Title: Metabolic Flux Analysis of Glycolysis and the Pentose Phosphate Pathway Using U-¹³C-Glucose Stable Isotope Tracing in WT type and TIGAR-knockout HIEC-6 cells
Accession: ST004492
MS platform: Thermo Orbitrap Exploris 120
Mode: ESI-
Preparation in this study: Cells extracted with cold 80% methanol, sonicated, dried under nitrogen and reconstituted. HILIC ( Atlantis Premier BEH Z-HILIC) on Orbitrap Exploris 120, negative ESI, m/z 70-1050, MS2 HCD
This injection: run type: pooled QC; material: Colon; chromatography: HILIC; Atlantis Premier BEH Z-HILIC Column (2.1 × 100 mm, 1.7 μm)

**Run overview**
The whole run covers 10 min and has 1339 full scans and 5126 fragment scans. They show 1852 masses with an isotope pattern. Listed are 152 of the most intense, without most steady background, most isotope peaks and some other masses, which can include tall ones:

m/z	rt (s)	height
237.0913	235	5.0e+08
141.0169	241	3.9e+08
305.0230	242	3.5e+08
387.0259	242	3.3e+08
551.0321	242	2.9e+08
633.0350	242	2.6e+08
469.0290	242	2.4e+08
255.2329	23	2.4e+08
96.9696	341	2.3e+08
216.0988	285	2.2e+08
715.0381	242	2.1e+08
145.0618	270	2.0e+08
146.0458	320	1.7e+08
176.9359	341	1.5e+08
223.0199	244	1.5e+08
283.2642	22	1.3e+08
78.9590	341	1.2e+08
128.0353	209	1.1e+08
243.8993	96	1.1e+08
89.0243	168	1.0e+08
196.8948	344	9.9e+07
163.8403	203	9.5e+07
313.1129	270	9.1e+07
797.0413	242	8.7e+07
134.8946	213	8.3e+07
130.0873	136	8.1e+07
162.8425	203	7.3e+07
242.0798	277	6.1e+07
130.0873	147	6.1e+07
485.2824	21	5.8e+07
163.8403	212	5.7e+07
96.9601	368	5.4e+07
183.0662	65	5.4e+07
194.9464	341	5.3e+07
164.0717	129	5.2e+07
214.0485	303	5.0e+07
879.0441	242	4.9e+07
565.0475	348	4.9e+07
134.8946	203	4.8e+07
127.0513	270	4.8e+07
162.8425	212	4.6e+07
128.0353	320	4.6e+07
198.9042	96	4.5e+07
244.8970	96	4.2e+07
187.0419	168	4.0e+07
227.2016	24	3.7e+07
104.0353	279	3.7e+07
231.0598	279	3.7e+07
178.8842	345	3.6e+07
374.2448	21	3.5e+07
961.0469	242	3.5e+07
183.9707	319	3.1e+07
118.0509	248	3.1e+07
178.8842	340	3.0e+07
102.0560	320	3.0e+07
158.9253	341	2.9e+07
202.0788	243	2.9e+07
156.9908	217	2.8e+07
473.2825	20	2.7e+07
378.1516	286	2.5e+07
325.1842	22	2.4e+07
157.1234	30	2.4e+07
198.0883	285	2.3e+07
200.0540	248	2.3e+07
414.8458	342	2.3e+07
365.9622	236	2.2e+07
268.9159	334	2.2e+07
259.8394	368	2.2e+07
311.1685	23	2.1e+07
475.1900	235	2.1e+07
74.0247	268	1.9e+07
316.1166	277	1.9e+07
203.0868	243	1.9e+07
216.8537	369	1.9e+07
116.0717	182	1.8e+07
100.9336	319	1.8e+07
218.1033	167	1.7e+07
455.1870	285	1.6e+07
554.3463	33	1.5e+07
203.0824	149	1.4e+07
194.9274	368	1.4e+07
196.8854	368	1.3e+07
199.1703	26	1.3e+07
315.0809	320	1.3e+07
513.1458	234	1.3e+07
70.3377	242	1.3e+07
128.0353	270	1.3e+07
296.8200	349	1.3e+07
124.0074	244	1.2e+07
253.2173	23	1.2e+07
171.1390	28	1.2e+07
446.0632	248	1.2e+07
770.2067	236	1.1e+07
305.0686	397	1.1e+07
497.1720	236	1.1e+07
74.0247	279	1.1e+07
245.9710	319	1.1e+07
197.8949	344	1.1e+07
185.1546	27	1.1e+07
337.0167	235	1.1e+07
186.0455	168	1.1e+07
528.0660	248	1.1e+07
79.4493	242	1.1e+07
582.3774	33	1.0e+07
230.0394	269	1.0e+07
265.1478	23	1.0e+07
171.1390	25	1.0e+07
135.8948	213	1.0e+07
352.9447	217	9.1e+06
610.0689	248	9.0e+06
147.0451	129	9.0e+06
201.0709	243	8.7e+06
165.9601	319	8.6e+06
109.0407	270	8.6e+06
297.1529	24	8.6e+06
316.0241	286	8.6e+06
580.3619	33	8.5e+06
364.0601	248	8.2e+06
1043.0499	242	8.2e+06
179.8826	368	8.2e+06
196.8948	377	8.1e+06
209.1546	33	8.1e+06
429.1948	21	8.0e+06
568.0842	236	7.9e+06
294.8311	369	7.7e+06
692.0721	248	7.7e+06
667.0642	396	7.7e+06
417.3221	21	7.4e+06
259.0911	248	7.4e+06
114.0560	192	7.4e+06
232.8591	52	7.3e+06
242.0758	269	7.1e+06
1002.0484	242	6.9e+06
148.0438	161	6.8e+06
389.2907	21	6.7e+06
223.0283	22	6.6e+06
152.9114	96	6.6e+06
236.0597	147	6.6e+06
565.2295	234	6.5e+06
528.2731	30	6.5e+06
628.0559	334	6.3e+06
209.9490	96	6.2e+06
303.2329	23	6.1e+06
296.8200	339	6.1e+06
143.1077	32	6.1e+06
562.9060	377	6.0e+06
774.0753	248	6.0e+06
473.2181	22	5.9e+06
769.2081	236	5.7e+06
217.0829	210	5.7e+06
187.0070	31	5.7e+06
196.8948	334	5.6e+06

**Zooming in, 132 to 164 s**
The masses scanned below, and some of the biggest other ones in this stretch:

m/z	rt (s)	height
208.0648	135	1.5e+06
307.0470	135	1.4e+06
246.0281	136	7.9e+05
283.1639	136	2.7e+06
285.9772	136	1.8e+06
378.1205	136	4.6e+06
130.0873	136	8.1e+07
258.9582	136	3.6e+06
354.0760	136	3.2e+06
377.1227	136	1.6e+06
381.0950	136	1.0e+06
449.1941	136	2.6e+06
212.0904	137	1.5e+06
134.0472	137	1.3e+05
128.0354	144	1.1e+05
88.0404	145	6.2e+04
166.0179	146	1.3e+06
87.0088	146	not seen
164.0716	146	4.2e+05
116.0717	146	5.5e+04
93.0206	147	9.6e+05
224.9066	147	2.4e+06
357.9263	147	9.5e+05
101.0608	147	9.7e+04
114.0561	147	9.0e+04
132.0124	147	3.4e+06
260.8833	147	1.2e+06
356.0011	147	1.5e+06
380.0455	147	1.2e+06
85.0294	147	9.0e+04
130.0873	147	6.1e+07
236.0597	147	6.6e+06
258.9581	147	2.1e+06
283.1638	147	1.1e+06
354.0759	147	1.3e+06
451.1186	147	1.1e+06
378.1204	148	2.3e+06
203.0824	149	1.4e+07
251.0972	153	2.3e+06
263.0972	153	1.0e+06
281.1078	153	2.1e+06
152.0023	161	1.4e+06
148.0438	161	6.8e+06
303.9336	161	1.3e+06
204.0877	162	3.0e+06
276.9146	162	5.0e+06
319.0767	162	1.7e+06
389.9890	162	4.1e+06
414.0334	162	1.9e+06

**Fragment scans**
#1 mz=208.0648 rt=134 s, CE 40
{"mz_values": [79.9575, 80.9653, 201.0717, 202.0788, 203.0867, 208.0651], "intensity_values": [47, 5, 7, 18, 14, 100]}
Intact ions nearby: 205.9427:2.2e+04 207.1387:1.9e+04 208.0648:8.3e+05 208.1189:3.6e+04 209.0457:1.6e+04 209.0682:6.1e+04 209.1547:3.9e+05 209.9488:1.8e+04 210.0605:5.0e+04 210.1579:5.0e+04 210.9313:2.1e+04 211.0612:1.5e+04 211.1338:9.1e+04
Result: [M-H]- of C7H15NO4S: 3[N-Morpholino]propane sulfonic acid, O=S(=O)(O)CCCN1CCOCC1. (p = 0.94). Likely class: Oxazinanes.
Assigned peaks:
  80.9653 HO3S-
  208.0651 C7H14NO4S- precursor
Chance of each structure for C7H15NO4S [M-H]-:
  3[N-Morpholino]propane sulfonic acid, O=S(=O)(O)CCCN1CCOCC1, p=0.94
  not listed, p=0.06

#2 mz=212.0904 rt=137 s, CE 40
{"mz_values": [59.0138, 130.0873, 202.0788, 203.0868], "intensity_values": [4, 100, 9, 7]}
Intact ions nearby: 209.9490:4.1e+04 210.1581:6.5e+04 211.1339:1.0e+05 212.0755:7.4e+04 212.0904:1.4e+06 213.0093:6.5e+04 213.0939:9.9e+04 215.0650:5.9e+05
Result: Tentative composition C10H14NO4-. (p = 0.65).
Assigned peaks:
  59.0138 C2H3O2-
  130.0873 C6H12NO2- (loss of C4H2O2)

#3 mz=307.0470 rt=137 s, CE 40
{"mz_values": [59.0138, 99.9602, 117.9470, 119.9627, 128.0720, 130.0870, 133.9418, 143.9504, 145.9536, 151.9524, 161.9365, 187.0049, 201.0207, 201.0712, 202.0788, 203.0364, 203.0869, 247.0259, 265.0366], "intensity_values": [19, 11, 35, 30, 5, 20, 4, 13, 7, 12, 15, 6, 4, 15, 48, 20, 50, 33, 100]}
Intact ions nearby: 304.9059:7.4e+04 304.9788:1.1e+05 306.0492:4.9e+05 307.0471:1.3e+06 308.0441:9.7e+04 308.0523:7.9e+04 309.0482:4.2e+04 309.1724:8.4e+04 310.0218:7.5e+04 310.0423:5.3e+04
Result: Neutral losses: C2H2O to 265.0366, C2H4O2 to 247.0259. By mass alone: 59.0138 C2H3O2-. No confident formula. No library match.

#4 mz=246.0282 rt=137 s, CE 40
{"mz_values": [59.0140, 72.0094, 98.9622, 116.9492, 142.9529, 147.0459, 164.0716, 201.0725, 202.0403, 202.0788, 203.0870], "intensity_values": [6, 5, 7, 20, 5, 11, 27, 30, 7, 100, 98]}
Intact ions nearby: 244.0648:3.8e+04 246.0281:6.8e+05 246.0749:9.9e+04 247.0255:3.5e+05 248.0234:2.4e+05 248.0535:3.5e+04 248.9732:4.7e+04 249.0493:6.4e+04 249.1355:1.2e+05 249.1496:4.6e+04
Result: By mass alone: 72.0094 C2H2NO2-, 59.0140 C2H3O2-. No confident formula. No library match.

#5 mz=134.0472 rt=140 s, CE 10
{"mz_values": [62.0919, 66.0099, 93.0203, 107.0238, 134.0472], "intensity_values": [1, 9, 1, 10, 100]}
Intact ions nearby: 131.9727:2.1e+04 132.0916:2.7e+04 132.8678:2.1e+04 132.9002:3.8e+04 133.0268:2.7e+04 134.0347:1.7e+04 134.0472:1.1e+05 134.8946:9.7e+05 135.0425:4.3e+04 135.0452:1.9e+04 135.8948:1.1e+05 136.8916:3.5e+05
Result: Composition C5H4N5-; not identified further. (p = 1.00)

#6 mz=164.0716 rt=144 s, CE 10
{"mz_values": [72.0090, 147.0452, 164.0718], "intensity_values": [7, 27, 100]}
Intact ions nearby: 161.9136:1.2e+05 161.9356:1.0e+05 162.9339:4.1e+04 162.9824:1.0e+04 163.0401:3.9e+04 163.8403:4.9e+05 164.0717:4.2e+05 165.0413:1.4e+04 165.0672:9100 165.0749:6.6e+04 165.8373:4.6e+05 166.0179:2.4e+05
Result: Likely formula C9H11NO2 ([M-H]-, ion C9H10NO2-). (p = 0.96).
Assigned peaks:
  72.0090 C2H2NO2- (loss of C7H8)
  147.0452 C9H7O2- (loss of NH3)
  164.0718 C9H10NO2- precursor
Chance of each structure for C9H11NO2 [M-H]-:
  Phenylalanine, NC(Cc1ccccc1)C(=O)O, p=0.35
  not listed, p=0.65

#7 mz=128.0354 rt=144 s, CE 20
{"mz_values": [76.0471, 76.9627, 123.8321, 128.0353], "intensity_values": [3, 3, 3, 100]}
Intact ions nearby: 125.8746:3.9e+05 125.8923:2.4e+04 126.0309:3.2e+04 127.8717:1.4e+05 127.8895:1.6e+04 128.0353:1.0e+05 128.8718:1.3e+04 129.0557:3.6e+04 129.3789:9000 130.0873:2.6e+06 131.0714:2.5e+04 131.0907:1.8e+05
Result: Tentative composition C5H6NO3-. The spectrum may be mixed.

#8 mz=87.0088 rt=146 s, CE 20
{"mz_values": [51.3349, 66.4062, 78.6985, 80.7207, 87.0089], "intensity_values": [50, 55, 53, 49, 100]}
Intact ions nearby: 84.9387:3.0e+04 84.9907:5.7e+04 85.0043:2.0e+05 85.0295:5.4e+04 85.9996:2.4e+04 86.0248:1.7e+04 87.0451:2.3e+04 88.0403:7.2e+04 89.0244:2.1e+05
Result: Composition C3H3O3-; not identified further. May be an in-source fragment.

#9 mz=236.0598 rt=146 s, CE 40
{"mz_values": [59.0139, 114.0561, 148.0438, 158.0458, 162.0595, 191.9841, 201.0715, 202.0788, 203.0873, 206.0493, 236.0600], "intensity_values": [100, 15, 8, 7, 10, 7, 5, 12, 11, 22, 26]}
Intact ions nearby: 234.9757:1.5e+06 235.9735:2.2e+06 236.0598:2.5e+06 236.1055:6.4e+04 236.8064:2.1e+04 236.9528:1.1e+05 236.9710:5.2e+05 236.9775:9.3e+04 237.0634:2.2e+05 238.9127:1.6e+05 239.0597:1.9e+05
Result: Likely formula C8H15NO5S ([M-H]-, ion C8H14NO5S-). (p = 0.98). Likely class: Carboxylic acids and derivatives.
Assigned peaks:
  59.0139 C2H3O2-
  114.0561 C5H8NO2-
  148.0438 C5H10NO2S- (loss of C3H4O3)
  158.0458 C6H8NO4- (loss of C2H6OS)
  162.0595 C6H12NO2S- (loss of C2H2O3)
  206.0493 C7H12NO4S- (loss of CH2O)
  236.0600 C8H14NO5S- precursor
Chance of each structure for C8H15NO5S [M-H]-:
  CSCCC(NC(=O)C(O)CO)C(=O)O (in silico), p=0.20
  not listed, p=0.80

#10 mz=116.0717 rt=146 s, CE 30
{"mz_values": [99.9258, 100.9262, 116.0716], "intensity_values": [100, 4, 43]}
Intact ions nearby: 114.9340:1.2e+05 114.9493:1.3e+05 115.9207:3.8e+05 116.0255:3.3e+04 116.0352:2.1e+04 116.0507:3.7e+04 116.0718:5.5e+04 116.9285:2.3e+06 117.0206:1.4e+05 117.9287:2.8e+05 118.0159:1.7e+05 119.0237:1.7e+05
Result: Composition C5H10NO2-; not identified further. The spectrum may be mixed.

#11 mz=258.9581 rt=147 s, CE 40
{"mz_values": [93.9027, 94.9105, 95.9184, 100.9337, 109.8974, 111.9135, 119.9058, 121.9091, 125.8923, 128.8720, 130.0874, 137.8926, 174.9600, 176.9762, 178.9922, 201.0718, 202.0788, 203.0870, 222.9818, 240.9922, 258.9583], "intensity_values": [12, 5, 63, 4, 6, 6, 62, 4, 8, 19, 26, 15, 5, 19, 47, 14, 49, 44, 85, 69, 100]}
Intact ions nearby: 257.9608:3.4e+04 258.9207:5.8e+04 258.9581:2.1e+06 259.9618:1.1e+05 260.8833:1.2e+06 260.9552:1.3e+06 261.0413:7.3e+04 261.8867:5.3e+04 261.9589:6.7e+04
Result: Neutral losses: HCl to 222.9818, HPO3 to 178.9922. No confident formula. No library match.

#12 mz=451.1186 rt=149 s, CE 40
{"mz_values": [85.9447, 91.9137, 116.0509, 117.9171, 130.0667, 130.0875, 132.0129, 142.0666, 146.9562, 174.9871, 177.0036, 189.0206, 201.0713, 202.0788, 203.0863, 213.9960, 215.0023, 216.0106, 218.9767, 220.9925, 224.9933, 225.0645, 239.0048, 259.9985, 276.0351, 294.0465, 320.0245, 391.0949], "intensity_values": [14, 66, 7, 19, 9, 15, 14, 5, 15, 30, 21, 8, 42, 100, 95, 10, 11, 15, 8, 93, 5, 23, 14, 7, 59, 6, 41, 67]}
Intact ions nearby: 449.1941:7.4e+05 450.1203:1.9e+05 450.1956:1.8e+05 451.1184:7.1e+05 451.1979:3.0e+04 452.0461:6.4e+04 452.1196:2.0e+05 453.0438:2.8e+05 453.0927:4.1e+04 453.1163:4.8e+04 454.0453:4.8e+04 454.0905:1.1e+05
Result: By mass alone: 142.0666 C10H8N-, 130.0875 C6H12NO2-, 130.0667 C9H8N-, 116.0509 C8H6N-. No confident formula. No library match.

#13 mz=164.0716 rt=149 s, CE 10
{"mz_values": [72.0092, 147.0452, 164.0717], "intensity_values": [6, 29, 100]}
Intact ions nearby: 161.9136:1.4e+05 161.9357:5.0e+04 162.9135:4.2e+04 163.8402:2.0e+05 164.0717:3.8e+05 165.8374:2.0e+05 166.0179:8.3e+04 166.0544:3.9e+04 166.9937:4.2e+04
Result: Likely formula C9H11NO2 ([M-H]-, ion C9H10NO2-). (p = 0.96).
Assigned peaks:
  72.0092 C2H2NO2- (loss of C7H8)
  147.0452 C9H7O2- (loss of NH3)
  164.0717 C9H10NO2- precursor
Chance of each structure for C9H11NO2 [M-H]-:
  Phenylalanine, NC(Cc1ccccc1)C(=O)O, p=0.36
  not listed, p=0.64

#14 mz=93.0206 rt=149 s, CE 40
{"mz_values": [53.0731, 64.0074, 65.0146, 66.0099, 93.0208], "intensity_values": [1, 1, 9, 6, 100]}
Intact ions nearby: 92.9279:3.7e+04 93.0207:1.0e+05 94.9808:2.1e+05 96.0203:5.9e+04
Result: Likely formula C3H2N4 ([M-H]-, ion C3HN4-).

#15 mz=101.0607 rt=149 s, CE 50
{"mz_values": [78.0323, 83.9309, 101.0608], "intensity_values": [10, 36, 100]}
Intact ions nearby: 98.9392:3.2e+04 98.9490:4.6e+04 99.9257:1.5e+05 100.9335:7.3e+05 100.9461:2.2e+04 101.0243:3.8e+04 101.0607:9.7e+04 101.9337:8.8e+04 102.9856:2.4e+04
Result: Composition C5H9O2-; not identified further. A better scan would help confirm this. The spectrum may be mixed.

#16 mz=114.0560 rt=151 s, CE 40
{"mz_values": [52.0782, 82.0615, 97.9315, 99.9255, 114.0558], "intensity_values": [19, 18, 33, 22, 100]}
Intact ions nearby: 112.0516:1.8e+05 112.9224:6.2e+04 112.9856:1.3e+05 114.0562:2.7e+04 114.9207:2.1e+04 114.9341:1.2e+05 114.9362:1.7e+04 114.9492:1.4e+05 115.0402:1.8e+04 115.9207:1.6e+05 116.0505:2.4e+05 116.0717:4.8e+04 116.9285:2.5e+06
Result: Tentative composition C5H8NO2-.

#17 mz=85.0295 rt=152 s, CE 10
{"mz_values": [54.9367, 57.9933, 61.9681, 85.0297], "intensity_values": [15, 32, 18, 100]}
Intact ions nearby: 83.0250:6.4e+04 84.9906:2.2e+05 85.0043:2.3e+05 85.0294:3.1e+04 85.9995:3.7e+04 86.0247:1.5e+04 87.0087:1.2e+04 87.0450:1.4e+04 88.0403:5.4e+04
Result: Tentative composition C4H5O2-. The spectrum may be mixed.

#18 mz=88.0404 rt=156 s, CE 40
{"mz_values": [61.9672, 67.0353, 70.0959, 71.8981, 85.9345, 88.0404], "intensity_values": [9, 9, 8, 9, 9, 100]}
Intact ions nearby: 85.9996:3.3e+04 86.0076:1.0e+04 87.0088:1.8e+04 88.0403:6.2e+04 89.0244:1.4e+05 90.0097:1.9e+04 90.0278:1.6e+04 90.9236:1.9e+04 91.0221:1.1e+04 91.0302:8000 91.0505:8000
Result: Tentative composition C3H6NO2-.

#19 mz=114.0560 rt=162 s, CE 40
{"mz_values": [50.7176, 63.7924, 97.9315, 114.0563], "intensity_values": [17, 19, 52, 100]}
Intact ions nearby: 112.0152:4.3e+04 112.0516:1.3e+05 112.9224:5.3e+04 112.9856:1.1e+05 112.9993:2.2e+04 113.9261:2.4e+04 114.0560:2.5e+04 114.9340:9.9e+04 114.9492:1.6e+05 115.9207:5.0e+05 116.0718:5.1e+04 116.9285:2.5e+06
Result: Tentative composition C5H8NO2-. A better scan would help confirm this.

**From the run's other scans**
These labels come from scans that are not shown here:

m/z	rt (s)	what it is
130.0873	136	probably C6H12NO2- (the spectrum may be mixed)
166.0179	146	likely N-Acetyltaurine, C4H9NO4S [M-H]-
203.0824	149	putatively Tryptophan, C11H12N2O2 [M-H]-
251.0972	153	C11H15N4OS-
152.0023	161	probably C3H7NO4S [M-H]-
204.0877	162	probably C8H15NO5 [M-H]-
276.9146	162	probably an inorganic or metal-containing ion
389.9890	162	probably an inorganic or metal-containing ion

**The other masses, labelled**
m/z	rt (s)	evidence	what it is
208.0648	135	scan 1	3[N-Morpholino]propane sulfonic acid, C7H15NO4S [M-H]-, usually a lab contaminant
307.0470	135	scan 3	unknown
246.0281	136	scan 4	unknown
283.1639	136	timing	probably [2M+Na-2H]- of the molecule that gives 130.0873 (C6H13NO2)
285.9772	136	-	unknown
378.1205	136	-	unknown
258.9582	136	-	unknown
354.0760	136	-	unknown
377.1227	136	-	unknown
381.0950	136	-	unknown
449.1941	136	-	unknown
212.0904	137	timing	probably [M-H+CH3COONa]- of the molecule that gives 130.0873 (C6H13NO2)
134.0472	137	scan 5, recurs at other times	C5H4N5- (perhaps background, or a peak's tail)
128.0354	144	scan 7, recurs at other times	tentatively C5H6NO3- (the spectrum may be mixed) (perhaps background, or a peak's tail)
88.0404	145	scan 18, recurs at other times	tentatively C3H6NO2- (perhaps background, or a peak's tail)
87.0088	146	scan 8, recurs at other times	probably C3H3O3- (not in the survey scan, so doubtful) (perhaps background, or a peak's tail)
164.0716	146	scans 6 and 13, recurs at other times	probably C9H11NO2 [M-H]- (perhaps background, or a peak's tail)
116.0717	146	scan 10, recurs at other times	probably C5H10NO2- (the spectrum may be mixed) (perhaps background, or a peak's tail)
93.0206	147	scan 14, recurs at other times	probably C3H2N4 [M-H]- (perhaps background, or a peak's tail)
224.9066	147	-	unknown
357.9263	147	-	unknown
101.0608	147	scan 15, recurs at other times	probably C5H9O2- (the spectrum may be mixed) (perhaps background, or a peak's tail)
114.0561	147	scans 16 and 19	tentatively C5H8NO2-
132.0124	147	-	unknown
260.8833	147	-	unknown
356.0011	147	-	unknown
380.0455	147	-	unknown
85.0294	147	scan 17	tentatively C4H5O2- (the spectrum may be mixed)
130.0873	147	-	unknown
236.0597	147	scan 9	probably C8H15NO5S [M-H]-
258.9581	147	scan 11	unknown
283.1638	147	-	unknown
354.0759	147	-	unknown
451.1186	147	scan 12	unknown
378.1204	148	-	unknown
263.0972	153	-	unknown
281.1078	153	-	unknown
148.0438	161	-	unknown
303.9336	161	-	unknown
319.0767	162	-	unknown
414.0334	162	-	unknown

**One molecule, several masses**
- At 136 s, 3 masses probably come from one molecule, C6H13NO2: 130.0873 [M-H]-, 212.0904 [M-H+CH3COONa]- and 283.1639 [2M+Na-2H]-.